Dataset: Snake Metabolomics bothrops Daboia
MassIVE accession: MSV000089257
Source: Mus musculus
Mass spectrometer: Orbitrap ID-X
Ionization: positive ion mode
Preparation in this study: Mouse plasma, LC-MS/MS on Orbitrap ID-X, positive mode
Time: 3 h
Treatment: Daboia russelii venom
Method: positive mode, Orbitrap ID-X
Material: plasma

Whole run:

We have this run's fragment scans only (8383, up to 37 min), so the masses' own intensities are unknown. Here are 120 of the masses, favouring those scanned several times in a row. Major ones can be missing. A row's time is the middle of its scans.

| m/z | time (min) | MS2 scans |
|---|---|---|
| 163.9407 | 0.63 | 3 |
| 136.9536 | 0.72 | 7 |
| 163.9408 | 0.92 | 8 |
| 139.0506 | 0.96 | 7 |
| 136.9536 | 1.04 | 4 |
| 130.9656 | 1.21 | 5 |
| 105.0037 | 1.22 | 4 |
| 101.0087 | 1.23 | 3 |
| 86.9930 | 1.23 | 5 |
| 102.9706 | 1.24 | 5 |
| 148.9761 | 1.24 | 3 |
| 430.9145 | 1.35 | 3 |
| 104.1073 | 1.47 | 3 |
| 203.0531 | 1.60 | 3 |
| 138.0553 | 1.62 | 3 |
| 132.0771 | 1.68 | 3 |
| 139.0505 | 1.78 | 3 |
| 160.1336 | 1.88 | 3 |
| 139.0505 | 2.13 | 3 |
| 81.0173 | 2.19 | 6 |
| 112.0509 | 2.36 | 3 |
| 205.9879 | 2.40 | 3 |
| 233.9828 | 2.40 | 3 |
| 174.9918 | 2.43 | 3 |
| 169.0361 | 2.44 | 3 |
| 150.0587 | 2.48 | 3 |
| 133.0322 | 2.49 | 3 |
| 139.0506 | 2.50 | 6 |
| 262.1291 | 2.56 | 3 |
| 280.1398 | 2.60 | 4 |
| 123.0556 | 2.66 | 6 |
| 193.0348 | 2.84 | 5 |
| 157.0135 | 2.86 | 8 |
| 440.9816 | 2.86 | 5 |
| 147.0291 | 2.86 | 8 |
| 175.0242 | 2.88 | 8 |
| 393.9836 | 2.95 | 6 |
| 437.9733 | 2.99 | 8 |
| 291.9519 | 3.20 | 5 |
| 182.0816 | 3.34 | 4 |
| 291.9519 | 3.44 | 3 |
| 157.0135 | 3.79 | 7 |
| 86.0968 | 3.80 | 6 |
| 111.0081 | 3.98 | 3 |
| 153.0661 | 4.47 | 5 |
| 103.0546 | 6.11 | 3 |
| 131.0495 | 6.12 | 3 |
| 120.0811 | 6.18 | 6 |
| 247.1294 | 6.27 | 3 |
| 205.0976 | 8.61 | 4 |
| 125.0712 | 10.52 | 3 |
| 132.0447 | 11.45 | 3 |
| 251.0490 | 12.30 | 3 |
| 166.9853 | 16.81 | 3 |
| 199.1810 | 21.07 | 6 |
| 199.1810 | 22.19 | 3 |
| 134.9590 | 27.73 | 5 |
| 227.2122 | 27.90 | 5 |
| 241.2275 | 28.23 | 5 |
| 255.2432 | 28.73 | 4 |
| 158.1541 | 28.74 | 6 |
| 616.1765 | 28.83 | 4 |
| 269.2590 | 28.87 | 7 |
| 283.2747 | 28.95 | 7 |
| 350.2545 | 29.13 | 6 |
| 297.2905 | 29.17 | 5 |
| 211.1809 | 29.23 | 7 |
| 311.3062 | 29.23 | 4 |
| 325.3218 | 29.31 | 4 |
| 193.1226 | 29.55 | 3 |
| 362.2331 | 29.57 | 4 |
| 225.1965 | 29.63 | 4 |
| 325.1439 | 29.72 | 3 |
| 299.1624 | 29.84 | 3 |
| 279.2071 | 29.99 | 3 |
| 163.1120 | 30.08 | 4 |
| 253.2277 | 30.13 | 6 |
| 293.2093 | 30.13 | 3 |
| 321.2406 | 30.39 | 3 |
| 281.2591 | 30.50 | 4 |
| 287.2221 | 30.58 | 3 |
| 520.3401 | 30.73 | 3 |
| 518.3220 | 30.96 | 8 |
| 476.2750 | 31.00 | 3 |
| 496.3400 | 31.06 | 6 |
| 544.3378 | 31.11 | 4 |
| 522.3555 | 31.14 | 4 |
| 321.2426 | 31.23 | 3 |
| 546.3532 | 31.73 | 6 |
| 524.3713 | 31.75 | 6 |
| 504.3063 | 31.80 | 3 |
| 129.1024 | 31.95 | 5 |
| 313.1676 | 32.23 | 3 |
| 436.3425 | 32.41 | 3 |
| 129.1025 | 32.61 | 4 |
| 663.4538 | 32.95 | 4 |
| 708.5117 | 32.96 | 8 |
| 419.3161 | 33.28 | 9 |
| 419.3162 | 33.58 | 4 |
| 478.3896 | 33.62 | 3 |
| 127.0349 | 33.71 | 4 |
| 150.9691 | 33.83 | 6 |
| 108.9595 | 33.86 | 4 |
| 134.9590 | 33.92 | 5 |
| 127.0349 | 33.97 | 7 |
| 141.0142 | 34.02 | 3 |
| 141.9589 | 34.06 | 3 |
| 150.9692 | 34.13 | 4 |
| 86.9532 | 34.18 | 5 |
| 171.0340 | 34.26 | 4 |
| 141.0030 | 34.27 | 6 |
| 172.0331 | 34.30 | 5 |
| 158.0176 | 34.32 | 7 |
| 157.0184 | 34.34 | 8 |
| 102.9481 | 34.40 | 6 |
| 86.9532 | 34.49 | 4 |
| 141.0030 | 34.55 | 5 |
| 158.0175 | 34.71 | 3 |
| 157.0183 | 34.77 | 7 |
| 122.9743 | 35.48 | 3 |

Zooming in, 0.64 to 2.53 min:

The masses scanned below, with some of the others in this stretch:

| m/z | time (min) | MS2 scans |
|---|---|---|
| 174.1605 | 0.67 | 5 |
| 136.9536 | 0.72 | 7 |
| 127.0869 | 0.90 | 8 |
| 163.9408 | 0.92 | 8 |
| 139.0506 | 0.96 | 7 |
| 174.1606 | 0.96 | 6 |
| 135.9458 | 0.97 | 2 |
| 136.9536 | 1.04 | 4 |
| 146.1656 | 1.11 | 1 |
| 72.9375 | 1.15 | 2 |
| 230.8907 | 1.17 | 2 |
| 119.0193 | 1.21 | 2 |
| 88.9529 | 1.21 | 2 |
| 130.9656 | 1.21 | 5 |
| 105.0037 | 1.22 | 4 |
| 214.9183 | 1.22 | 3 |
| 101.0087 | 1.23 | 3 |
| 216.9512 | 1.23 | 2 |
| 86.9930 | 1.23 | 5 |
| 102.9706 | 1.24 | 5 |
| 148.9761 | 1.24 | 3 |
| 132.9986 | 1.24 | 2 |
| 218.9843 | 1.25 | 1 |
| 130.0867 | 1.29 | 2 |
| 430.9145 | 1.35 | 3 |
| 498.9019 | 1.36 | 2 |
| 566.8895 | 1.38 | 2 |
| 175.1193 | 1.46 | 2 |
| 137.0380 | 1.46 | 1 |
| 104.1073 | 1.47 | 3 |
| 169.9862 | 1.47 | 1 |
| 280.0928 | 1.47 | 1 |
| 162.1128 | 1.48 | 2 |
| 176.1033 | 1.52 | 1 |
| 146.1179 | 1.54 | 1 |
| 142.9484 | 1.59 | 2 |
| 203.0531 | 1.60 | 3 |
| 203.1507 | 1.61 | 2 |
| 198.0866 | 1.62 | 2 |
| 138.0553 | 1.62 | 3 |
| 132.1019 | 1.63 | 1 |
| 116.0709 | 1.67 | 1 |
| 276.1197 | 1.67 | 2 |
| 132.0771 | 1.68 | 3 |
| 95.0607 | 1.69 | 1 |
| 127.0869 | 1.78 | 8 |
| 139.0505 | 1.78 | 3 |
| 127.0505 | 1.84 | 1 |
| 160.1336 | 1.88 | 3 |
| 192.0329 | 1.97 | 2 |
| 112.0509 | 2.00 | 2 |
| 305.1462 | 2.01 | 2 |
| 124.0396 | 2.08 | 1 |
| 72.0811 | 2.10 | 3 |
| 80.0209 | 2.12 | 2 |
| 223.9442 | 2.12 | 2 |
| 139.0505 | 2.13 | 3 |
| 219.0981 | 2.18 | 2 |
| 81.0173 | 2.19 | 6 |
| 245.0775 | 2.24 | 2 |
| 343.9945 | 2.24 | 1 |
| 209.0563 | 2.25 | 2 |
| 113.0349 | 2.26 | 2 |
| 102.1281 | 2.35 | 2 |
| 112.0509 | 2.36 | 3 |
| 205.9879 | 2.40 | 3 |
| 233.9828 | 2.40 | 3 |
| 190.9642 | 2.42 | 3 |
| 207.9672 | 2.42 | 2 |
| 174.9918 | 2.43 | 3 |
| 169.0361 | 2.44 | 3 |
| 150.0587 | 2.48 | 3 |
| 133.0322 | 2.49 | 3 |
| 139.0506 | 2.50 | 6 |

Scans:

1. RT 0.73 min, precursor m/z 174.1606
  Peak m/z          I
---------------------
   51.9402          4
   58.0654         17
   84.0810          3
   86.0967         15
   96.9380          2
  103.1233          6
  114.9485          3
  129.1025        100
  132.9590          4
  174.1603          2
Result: Composition C8H20N3O+; not identified further. Estimated probability 0.98.
Peaks:
  58.0654 C3H8N+ (C5H12N2O lost)
  86.0967 C5H12N+ (C3H8N2O lost)
  103.1233 C5H15N2+ (C3H5NO lost)
  129.1025 C6H13N2O+ (C2H7N lost)
  174.1603 C8H20N3O+ precursor

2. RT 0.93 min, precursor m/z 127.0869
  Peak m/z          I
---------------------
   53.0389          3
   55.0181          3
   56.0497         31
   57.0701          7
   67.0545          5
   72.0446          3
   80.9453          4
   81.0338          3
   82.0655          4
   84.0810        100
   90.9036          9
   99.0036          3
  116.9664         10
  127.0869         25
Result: C6H11N2O+; most likely C6H10N2O as [M+H]+. No structure assigned. Estimated probability 0.90.
Chance of each structure for C6H10N2O [M+H]+:
  C=CC1NC(=O)NC1C (in silico) 0.14
  4-ethyl-5,6-dihydro-1H-pyrimidin-2-one, CCC1=NC(=O)NCC1 0.10
  5-ethyl-3,4-dihydro-1H-pyrimidin-2-one, CCC1=CNC(=O)NC1 0.06
  5-ethyl-4-methyl-1,3-oxazol-2-amine, CCc1oc(N)nc1C 0.04
  4-ethyl-5-methyl-1,3-oxazol-2-amine, CCc1nc(N)oc1C 0.04
  something else 0.62
Peaks:
  56.0497 C3H6N+ (C3H5NO lost)
  57.0701 C4H9+ (C2H2N2O lost)
  67.0545 C5H7+ (CH4N2O lost)
  84.0810 C5H10N+ (HNCO lost)
  127.0869 C6H11N2O+ precursor

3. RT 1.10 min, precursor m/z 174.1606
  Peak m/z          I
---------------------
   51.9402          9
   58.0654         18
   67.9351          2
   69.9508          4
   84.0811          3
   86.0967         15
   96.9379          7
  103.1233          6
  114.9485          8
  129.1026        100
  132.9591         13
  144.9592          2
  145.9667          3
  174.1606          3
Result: Composition C8H20N3O+; not identified further. Estimated probability 0.98.
Peaks:
  58.0654 C3H8N+ (C5H12N2O lost)
  86.0967 C5H12N+ (C3H8N2O lost)
  103.1233 C5H15N2+ (C3H5NO lost)
  129.1026 C6H13N2O+ (C2H7N lost)
  174.1606 C8H20N3O+ precursor

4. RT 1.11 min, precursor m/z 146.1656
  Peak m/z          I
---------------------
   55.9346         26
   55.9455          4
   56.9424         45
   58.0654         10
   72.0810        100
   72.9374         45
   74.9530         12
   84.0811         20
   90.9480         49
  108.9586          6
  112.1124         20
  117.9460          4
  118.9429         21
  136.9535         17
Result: [M+H]+ of C7H19N3; best candidate, uncertain: spermidine, NCCCCNCCCN. Much of the strong signal is not assigned to this ion.

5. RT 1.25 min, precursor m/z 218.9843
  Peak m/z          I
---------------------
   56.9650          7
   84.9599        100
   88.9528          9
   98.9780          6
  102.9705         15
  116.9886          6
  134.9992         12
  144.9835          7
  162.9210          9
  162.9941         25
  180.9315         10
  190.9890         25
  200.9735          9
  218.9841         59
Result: Likely inorganic or metal-containing ion. Estimated probability 0.80.

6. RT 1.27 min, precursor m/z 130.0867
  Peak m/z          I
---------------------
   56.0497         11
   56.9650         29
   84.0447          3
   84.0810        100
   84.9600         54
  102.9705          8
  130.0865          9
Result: C6H12NO2+; most likely C6H11NO2 as [M+H]+. No structure assigned. Estimated probability 1.00.
Chance of each structure for C6H11NO2 [M+H]+:
  Pipecolic acid, O=C(O)C1CCCCN1 0.39
  something else 0.61
Peaks:
  56.0497 C3H6N+ (C3H6O2 lost)
  84.0810 C5H10N+ (CH2O2 lost)
  130.0865 C6H12NO2+ precursor

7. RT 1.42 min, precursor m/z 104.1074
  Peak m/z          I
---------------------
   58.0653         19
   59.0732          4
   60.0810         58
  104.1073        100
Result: Composition C5H14NO+; not identified further. Possibly formed in the source. Estimated probability 1.00.
Peaks:
  58.0653 C3H8N+ (C2H6O lost)
  60.0810 C3H10N+ (C2H4O lost)
  104.1073 C5H14NO+ precursor

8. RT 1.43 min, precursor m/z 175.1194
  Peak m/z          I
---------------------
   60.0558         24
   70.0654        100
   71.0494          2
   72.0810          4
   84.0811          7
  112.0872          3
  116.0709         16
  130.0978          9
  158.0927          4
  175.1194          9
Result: Putatively Arginine (C6H14N4O2, [M+H]+): N=C(N)NCCCC(N)C(=O)O. Class: Organic acids and derivatives / Carboxylic acids and derivatives.
Peaks:
  70.0654 C4H8N+ (C2H7N3O2 lost)
  71.0494 C4H7O+ (C2H8N4O lost)
  72.0810 C4H10N+ (C2H5N3O2 lost)
  112.0872 C5H10N3+ (CH5NO2 lost)
  116.0709 C5H10NO2+ (CH5N3 lost)
  130.0978 C5H12N3O+ (CH3NO lost)
  158.0927 C6H12N3O2+ (NH3 lost)
  175.1194 C6H15N4O2+ precursor

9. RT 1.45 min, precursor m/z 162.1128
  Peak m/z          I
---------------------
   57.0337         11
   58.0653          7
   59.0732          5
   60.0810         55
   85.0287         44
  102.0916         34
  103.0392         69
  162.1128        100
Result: Composition C7H16NO3+; not identified further. Estimated probability 1.00.
Peaks:
  57.0337 C3H5O+ (C4H11NO2 lost)
  58.0653 C3H8N+ (C4H8O3 lost)
  60.0810 C3H10N+ (C4H6O3 lost)
  85.0287 C4H5O2+
  102.0916 C5H12NO+ (C2H4O2 lost)
  103.0392 C4H7O3+ (C3H9N lost)
  162.1128 C7H16NO3+ precursor

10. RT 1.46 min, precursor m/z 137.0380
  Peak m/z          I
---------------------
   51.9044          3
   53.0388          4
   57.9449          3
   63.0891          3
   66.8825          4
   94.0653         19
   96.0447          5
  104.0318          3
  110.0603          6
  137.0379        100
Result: No annotation.

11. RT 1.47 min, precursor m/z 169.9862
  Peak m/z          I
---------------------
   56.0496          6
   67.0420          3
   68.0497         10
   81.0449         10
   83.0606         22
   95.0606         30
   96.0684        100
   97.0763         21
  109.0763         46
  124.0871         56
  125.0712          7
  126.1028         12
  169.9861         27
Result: Unknown.

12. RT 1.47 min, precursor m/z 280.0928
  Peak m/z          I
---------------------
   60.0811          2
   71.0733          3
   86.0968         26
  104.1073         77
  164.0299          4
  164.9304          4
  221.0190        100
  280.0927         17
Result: [M+Na]+, C8H20NO6P, [N+](C)(C)(C)CCOP(=O)([O-])OCC(O)CO, Glycero-3-phosphocholine [level 2] Isomers are not excluded. Compound class: Lipids and lipid-like molecules / Glycerophospholipids.
Peaks:
  60.0811 C3H10N+ protonated trimethylamine
  86.0968 C5H12N+ (C3H8NaO6P lost)
  104.1073 C5H14NO+ choline
  221.0190 C5H11NaO6P+ (C3H9N lost)
  280.0927 C8H20NNaO6P+ precursor

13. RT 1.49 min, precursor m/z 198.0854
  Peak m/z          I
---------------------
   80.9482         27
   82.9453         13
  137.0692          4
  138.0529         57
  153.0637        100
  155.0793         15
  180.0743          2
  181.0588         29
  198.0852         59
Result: Level 2: Citrulline | C6H13N3O3 | [M+Na]+ | NC(=O)NCCCC(N)C(=O)O. (Organic acids and derivatives / Carboxylic acids and derivatives).
Peaks:
  137.0692 C5H10N2NaO+ (CH3NO2 lost)
  138.0529 C5H9NNaO2+ (CH4N2O lost)
  153.0637 C5H10N2NaO2+ (CH3NO lost)
  155.0793 C5H12N2NaO2+ (HNCO lost)
  180.0743 C6H11N3NaO2+ (H2O lost)
  181.0588 C6H10N2NaO3+ (NH3 lost)
  198.0852 C6H13N3NaO3+ precursor

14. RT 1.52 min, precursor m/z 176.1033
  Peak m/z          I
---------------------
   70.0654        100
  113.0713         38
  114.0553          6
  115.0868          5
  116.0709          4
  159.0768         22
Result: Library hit: Citrulline; C6H13N3O3; [M+H]+; O=C(O)C(N)CCCNC(N)=O.
Peaks:
  70.0654 C4H8N+ (C2H6N2O3 lost)
  113.0713 C5H9N2O+ (CH5NO2 lost)
  114.0553 C5H8NO2+ (CH6N2O lost)
  115.0868 C5H11N2O+ (CH3NO2 lost)
  116.0709 C5H10NO2+ (CH4N2O lost)
  159.0768 C6H11N2O3+ (NH3 lost)

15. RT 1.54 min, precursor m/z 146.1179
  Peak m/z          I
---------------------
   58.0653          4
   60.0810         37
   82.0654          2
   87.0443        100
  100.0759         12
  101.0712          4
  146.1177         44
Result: Composition C7H16NO2+; not identified further. Estimated probability 1.00.
Chance of each structure for C7H16NO2 [M]+:
  Acetylcholine, CC(=O)OCC[N+](C)(C)C 0.41
  Deoxycarnitine, C[N+](C)(C)CCCC(=O)O 0.13
  something else 0.46
Peaks:
  60.0810 C3H10N+ (C4H6O2 lost)
  87.0443 C4H7O2+ (C3H9N lost)
  100.0759 C5H10NO+ (C2H6O lost)
  146.1177 C7H16NO2+ precursor

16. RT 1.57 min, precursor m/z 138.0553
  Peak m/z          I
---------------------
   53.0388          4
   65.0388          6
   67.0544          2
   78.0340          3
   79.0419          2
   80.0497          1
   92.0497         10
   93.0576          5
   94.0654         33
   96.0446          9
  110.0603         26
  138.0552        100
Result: Composition C7H8NO2+; not identified further. Estimated probability 1.00. Likely class: Pyridines and derivatives.
Peaks:
  53.0388 C4H5+ (C3H3NO2 lost)
  65.0388 C5H5+ (C2H3NO2 lost)
  67.0544 C5H7+ (C2HNO2 lost)
  78.0340 C5H4N+ (C2H4O2 lost)
  92.0497 C6H6N+ (CH2O2 lost)
  93.0576 C6H7N+•
  94.0654 C6H8N+ (CO2 lost)
  96.0446 C5H6NO+ (C2H2O lost)
  110.0603 C6H8NO+ (CO lost)
  138.0552 C7H8NO2+ precursor

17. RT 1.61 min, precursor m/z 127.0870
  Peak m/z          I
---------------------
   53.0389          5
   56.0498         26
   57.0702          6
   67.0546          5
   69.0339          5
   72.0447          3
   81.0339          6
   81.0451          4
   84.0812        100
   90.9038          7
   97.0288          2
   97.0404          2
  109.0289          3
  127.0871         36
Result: C6H11N2O+; most likely C6H10N2O as [M+H]+. No structure assigned. Estimated probability 0.90.
Chance of each structure for C6H10N2O [M+H]+:
  C=CC1NC(=O)NC1C (in silico) 0.14
  4-ethyl-5,6-dihydro-1H-pyrimidin-2-one, CCC1=NC(=O)NCC1 0.10
  5-ethyl-3,4-dihydro-1H-pyrimidin-2-one, CCC1=CNC(=O)NC1 0.06
  5-ethyl-4-methyl-1,3-oxazol-2-amine, CCc1oc(N)nc1C 0.04
  4-ethyl-5-methyl-1,3-oxazol-2-amine, CCc1nc(N)oc1C 0.04
  something else 0.62
Peaks:
  53.0389 C4H5+ (C2H6N2O lost)
  56.0498 C3H6N+ (C3H5NO lost)
  57.0702 C4H9+ (C2H2N2O lost)
  67.0546 C5H7+ (CH4N2O lost)
  69.0339 C4H5O+ (C2H6N2 lost)
  81.0339 C5H5O+ (CH6N2 lost)
  84.0812 C5H10N+ (HNCO lost)
  127.0871 C6H11N2O+ precursor

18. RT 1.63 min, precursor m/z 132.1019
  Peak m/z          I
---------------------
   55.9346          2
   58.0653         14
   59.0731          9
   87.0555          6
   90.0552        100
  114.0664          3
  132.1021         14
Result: C6H14NO2+; most likely C6H13NO2 as [M+H]+. No structure assigned. Estimated probability 0.72.
Peaks:
  58.0653 C3H8N+ (C3H6O2 lost)
  90.0552 C3H8NO2+ (C3H6 lost)
  132.1021 C6H14NO2+ precursor

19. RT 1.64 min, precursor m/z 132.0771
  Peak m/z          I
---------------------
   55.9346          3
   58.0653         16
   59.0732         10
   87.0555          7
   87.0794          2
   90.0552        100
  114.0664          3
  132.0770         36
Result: [M+H]+, C4H9N3O2, CN(CC(=O)O)C(=N)N, Creatine [level 2]. Class: Carboxylic acids and derivatives.
Peaks:
  87.0555 C3H7N2O+ (CH3NO lost)
  90.0552 C3H8NO2+ (CH2N2 lost)
  114.0664 C4H8N3O+ (H2O lost)
  132.0770 C4H10N3O2+ precursor

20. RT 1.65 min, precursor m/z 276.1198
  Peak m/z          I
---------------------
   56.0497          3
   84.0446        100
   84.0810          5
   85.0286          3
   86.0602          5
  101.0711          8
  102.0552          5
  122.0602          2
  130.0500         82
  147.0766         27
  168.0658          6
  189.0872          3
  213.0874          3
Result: gamma-Glutamylglutamine, C10H17N3O6, [M+H]+, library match (level 2). SMILES C(CC(NC(=O)CCC(N)C(=O)O)C(=O)O)C(N)=O The spectrum does not separate it from Glu-Gln (NC(=O)CCC(NC(=O)C(N)CCC(=O)O)C(=O)O).
Peaks:
  84.0446 C4H6NO+ (C6H12N2O5 lost)
  101.0711 C4H9N2O+ (C6H9NO5 lost)
  130.0500 C5H8NO3+ (C5H10N2O3 lost)
  147.0766 C5H11N2O3+ (C5H7NO3 lost)
  168.0658 C8H10NO3+ (C2H8N2O3 lost)

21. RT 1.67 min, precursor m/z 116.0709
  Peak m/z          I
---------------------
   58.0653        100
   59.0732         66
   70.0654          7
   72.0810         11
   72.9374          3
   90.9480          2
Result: Composition C5H10NO2+; not identified further. Possibly formed in the source. Estimated probability 1.00.
Peaks:
  58.0653 C3H8N+ (C2H2O2 lost)
  70.0654 C4H8N+ (CH2O2 lost)
  72.0810 C4H10N+ (CO2 lost)

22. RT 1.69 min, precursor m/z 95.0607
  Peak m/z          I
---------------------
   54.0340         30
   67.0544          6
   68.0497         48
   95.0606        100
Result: Composition C5H7N2+; not identified further. Estimated probability 0.92.
Peaks:
  54.0340 C3H4N+ (C2H3N lost)
  68.0497 C4H6N+ (HCN lost)
  95.0606 C5H7N2+ precursor

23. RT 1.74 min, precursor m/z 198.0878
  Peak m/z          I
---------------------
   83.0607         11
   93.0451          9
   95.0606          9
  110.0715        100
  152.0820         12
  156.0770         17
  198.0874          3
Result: Level 2: N-Acetylhistidine | C8H11N3O3 | [M+H]+ | CC(=O)NC(Cc1c[nH]cn1)C(=O)O. Class: Carboxylic acids and derivatives.
Peaks:
  83.0607 C4H7N2+ (C4H5NO3 lost)
  93.0451 C5H5N2+ (C3H7NO3 lost)
  95.0606 C5H7N2+ (C3H5NO3 lost)
  110.0715 C5H8N3+ histidine immonium
  152.0820 C7H10N3O+ (CH2O2 lost)
  156.0770 C6H10N3O2+ (C2H2O lost)
  198.0874 C8H12N3O3+ precursor

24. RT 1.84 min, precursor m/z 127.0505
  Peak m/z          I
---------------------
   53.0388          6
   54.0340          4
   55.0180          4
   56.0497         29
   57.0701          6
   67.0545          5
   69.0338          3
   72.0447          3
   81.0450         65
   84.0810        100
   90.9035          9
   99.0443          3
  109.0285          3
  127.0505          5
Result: C5H7N2O2+; most likely C5H6N2O2 as [M+H]+. No structure assigned.

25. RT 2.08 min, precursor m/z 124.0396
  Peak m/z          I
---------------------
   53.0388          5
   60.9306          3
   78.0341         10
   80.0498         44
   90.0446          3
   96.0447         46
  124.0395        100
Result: [M+H]+ of C6H5NO2, probably nicotinic acid, O=C(O)c1cccnc1. Estimated probability 0.74. Likely class: Pyridines and derivatives.
Chance of each structure for C6H5NO2 [M+H]+:
  nicotinic acid, O=C(O)c1cccnc1 0.74
  Isonicotinic acid, O=C(O)c1ccncc1 0.07
  1,4-dihydrofuro[3,4-b]pyrrol-6-one, O=C1OCc2cc[nH]c21 0.03
  something else 0.16
Peaks:
  53.0388 C4H5+ (C2HNO2 lost)
  78.0341 C5H4N+ (CH2O2 lost)
  80.0498 C5H6N+ (CO2 lost)
  96.0447 C5H6NO+ (CO lost)
  124.0395 C6H6NO2+ precursor

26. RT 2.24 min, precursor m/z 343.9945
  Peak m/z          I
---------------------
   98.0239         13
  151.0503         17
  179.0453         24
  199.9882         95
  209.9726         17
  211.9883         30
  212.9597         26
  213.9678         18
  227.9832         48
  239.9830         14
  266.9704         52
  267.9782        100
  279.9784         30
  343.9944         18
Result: Likely inorganic or metal-containing ion. Estimated probability 0.80.

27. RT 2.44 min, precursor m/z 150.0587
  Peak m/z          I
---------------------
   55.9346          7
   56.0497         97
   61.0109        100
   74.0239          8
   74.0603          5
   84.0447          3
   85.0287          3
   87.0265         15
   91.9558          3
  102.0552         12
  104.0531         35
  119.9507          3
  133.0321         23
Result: Methionine, C5H11NO2S, [M+H]+, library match (level 2). SMILES C(CC(N)C(=O)O)SC.
Peaks:
  56.0497 C3H6N+ (C2H6O2S lost)
  61.0109 C2H5S+ (C3H7NO2 lost)
  74.0239 C2H4NO2+ (C3H8S lost)
  74.0603 C3H8NO+ (C2H4OS lost)
  84.0447 C4H6NO+
  85.0287 C4H5O2+
  87.0265 C4H7S+ (CH5NO2 lost)
  102.0552 C4H8NO2+ (CH4S lost)
  104.0531 C4H10NS+ (CH2O2 lost)
  133.0321 C5H9O2S+ (NH3 lost)

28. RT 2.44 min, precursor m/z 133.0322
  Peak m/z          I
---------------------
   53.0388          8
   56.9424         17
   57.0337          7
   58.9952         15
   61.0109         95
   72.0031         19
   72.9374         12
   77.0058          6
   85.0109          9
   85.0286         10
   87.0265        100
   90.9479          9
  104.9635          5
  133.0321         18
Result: Comes out with scan 27, and the two masses fit one molecule, C5H11NO2S, as [M+H]+ there and [M+H-NH3]+ here. That would make the ion C5H9O2S+.
Chance of each structure for C5H8O2S [M+H]+:
  3-methylsulfanyloxolan-2-one, CSC1CCOC1=O 0.38
  something else 0.62
Peaks:
  53.0388 C4H5+ (CH4O2S lost)
  57.0337 C3H5O+ (C2H4OS lost)
  58.9952 C2H3S+ (C3H6O2 lost)
  61.0109 C2H5S+ (C3H4O2 lost)
  77.0058 C2H5OS+ (C3H4O lost)
  85.0109 C4H5S+ (CH4O2 lost)
  85.0286 C4H5O2+ (CH4S lost)
  87.0265 C4H7S+ (CH2O2 lost)
  133.0321 C5H9O2S+ precursor

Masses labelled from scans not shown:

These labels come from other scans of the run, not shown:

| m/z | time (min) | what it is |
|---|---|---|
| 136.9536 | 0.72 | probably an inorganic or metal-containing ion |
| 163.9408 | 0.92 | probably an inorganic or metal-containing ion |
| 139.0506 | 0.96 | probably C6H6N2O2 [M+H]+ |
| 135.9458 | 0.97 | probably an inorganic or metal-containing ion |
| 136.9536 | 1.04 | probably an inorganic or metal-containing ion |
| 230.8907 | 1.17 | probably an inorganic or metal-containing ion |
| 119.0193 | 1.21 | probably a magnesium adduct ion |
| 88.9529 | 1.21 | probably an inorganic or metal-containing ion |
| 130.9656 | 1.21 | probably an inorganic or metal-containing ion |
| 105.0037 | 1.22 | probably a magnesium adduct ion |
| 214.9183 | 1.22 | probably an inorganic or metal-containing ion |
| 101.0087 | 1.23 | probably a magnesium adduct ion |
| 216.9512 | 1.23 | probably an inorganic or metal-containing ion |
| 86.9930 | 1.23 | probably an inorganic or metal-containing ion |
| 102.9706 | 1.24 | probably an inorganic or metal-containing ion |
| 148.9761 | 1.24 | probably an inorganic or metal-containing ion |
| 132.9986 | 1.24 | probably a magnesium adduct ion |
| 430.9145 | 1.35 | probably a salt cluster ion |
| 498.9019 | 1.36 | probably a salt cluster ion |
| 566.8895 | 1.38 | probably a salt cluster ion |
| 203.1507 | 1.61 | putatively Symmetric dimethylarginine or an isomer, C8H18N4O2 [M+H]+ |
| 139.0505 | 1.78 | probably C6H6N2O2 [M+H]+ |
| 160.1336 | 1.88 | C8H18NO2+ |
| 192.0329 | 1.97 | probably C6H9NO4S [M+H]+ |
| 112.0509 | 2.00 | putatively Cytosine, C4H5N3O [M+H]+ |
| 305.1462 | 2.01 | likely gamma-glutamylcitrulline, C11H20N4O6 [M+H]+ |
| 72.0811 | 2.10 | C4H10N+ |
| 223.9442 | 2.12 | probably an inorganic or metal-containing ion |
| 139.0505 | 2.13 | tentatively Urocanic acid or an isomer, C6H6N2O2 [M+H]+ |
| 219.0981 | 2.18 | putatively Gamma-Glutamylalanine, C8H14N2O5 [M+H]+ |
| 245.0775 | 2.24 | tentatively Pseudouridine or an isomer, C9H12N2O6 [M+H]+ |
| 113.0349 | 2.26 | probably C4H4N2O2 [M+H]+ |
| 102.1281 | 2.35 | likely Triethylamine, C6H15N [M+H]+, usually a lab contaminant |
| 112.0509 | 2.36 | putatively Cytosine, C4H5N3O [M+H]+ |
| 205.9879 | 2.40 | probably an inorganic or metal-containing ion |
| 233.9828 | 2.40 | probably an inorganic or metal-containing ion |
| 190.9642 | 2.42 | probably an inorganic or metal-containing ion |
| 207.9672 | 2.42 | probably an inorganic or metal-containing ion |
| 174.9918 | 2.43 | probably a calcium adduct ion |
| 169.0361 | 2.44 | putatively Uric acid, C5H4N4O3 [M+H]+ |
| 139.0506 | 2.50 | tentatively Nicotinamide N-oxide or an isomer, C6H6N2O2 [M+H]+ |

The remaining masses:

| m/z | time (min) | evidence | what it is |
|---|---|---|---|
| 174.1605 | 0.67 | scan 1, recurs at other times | C8H20N3O+ (perhaps background, or a peak's tail) |
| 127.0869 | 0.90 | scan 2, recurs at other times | probably C6H10N2O [M+H]+ (perhaps background, or a peak's tail) |
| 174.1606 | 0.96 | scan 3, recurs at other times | C8H20N3O+ (perhaps background, or a peak's tail) |
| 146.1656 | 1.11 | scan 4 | tentatively spermidine, C7H19N3 [M+H]+ (the spectrum may be mixed) |
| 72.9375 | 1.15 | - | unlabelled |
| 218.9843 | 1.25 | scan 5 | probably an inorganic or metal-containing ion |
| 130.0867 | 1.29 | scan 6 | probably C6H11NO2 [M+H]+ |
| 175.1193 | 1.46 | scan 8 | putatively Arginine, C6H14N4O2 [M+H]+ |
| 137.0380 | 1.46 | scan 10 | unlabelled |
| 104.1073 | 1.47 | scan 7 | C5H14NO+ |
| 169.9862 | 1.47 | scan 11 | unlabelled |
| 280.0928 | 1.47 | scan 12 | putatively Glycero-3-phosphocholine, C8H20NO6P [M+Na]+ |
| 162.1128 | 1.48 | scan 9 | C7H16NO3+ |
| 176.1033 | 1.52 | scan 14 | putatively Citrulline, C6H13N3O3 [M+H]+ |
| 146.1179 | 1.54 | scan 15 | C7H16NO2+ |
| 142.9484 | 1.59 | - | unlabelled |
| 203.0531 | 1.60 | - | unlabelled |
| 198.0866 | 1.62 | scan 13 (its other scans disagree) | putatively Citrulline, C6H13N3O3 [M+Na]+ |
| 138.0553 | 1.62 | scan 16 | C7H8NO2+ |
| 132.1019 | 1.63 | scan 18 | probably C6H13NO2 [M+H]+ |
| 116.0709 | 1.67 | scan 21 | C5H10NO2+ |
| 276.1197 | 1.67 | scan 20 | putatively gamma-Glutamylglutamine or an isomer, C10H17N3O6 [M+H]+ |
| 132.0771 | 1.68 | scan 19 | putatively Creatine, C4H9N3O2 [M+H]+ |
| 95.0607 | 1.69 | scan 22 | C5H7N2+ |
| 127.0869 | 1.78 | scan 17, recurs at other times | probably C6H10N2O [M+H]+ (perhaps background, or a peak's tail) |
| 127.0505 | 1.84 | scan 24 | probably C5H6N2O2 [M+H]+ |
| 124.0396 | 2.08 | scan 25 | likely nicotinic acid, C6H5NO2 [M+H]+ |
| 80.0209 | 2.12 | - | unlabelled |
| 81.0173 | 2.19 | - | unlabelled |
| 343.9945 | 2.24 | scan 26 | probably an inorganic or metal-containing ion |
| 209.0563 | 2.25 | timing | probably [M+H-2H2O]+ of the molecule that gives 245.0775 (tentatively Pseudouridine or an isomer) |
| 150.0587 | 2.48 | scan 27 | putatively Methionine, C5H11NO2S [M+H]+ |
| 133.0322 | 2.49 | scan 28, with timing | probably [M+H-NH3]+ of the molecule that gives 150.0587 (putatively Methionine) |

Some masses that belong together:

- At 2.24 min, 2 masses probably come from one molecule, tentatively Pseudouridine or an isomer (C9H12N2O6): 245.0775 [M+H]+ and 209.0563 [M+H-2H2O]+.
- At 2.48 min, 2 masses probably come from one molecule, putatively Methionine (C5H11NO2S): 150.0587 [M+H]+ and 133.0322 [M+H-NH3]+.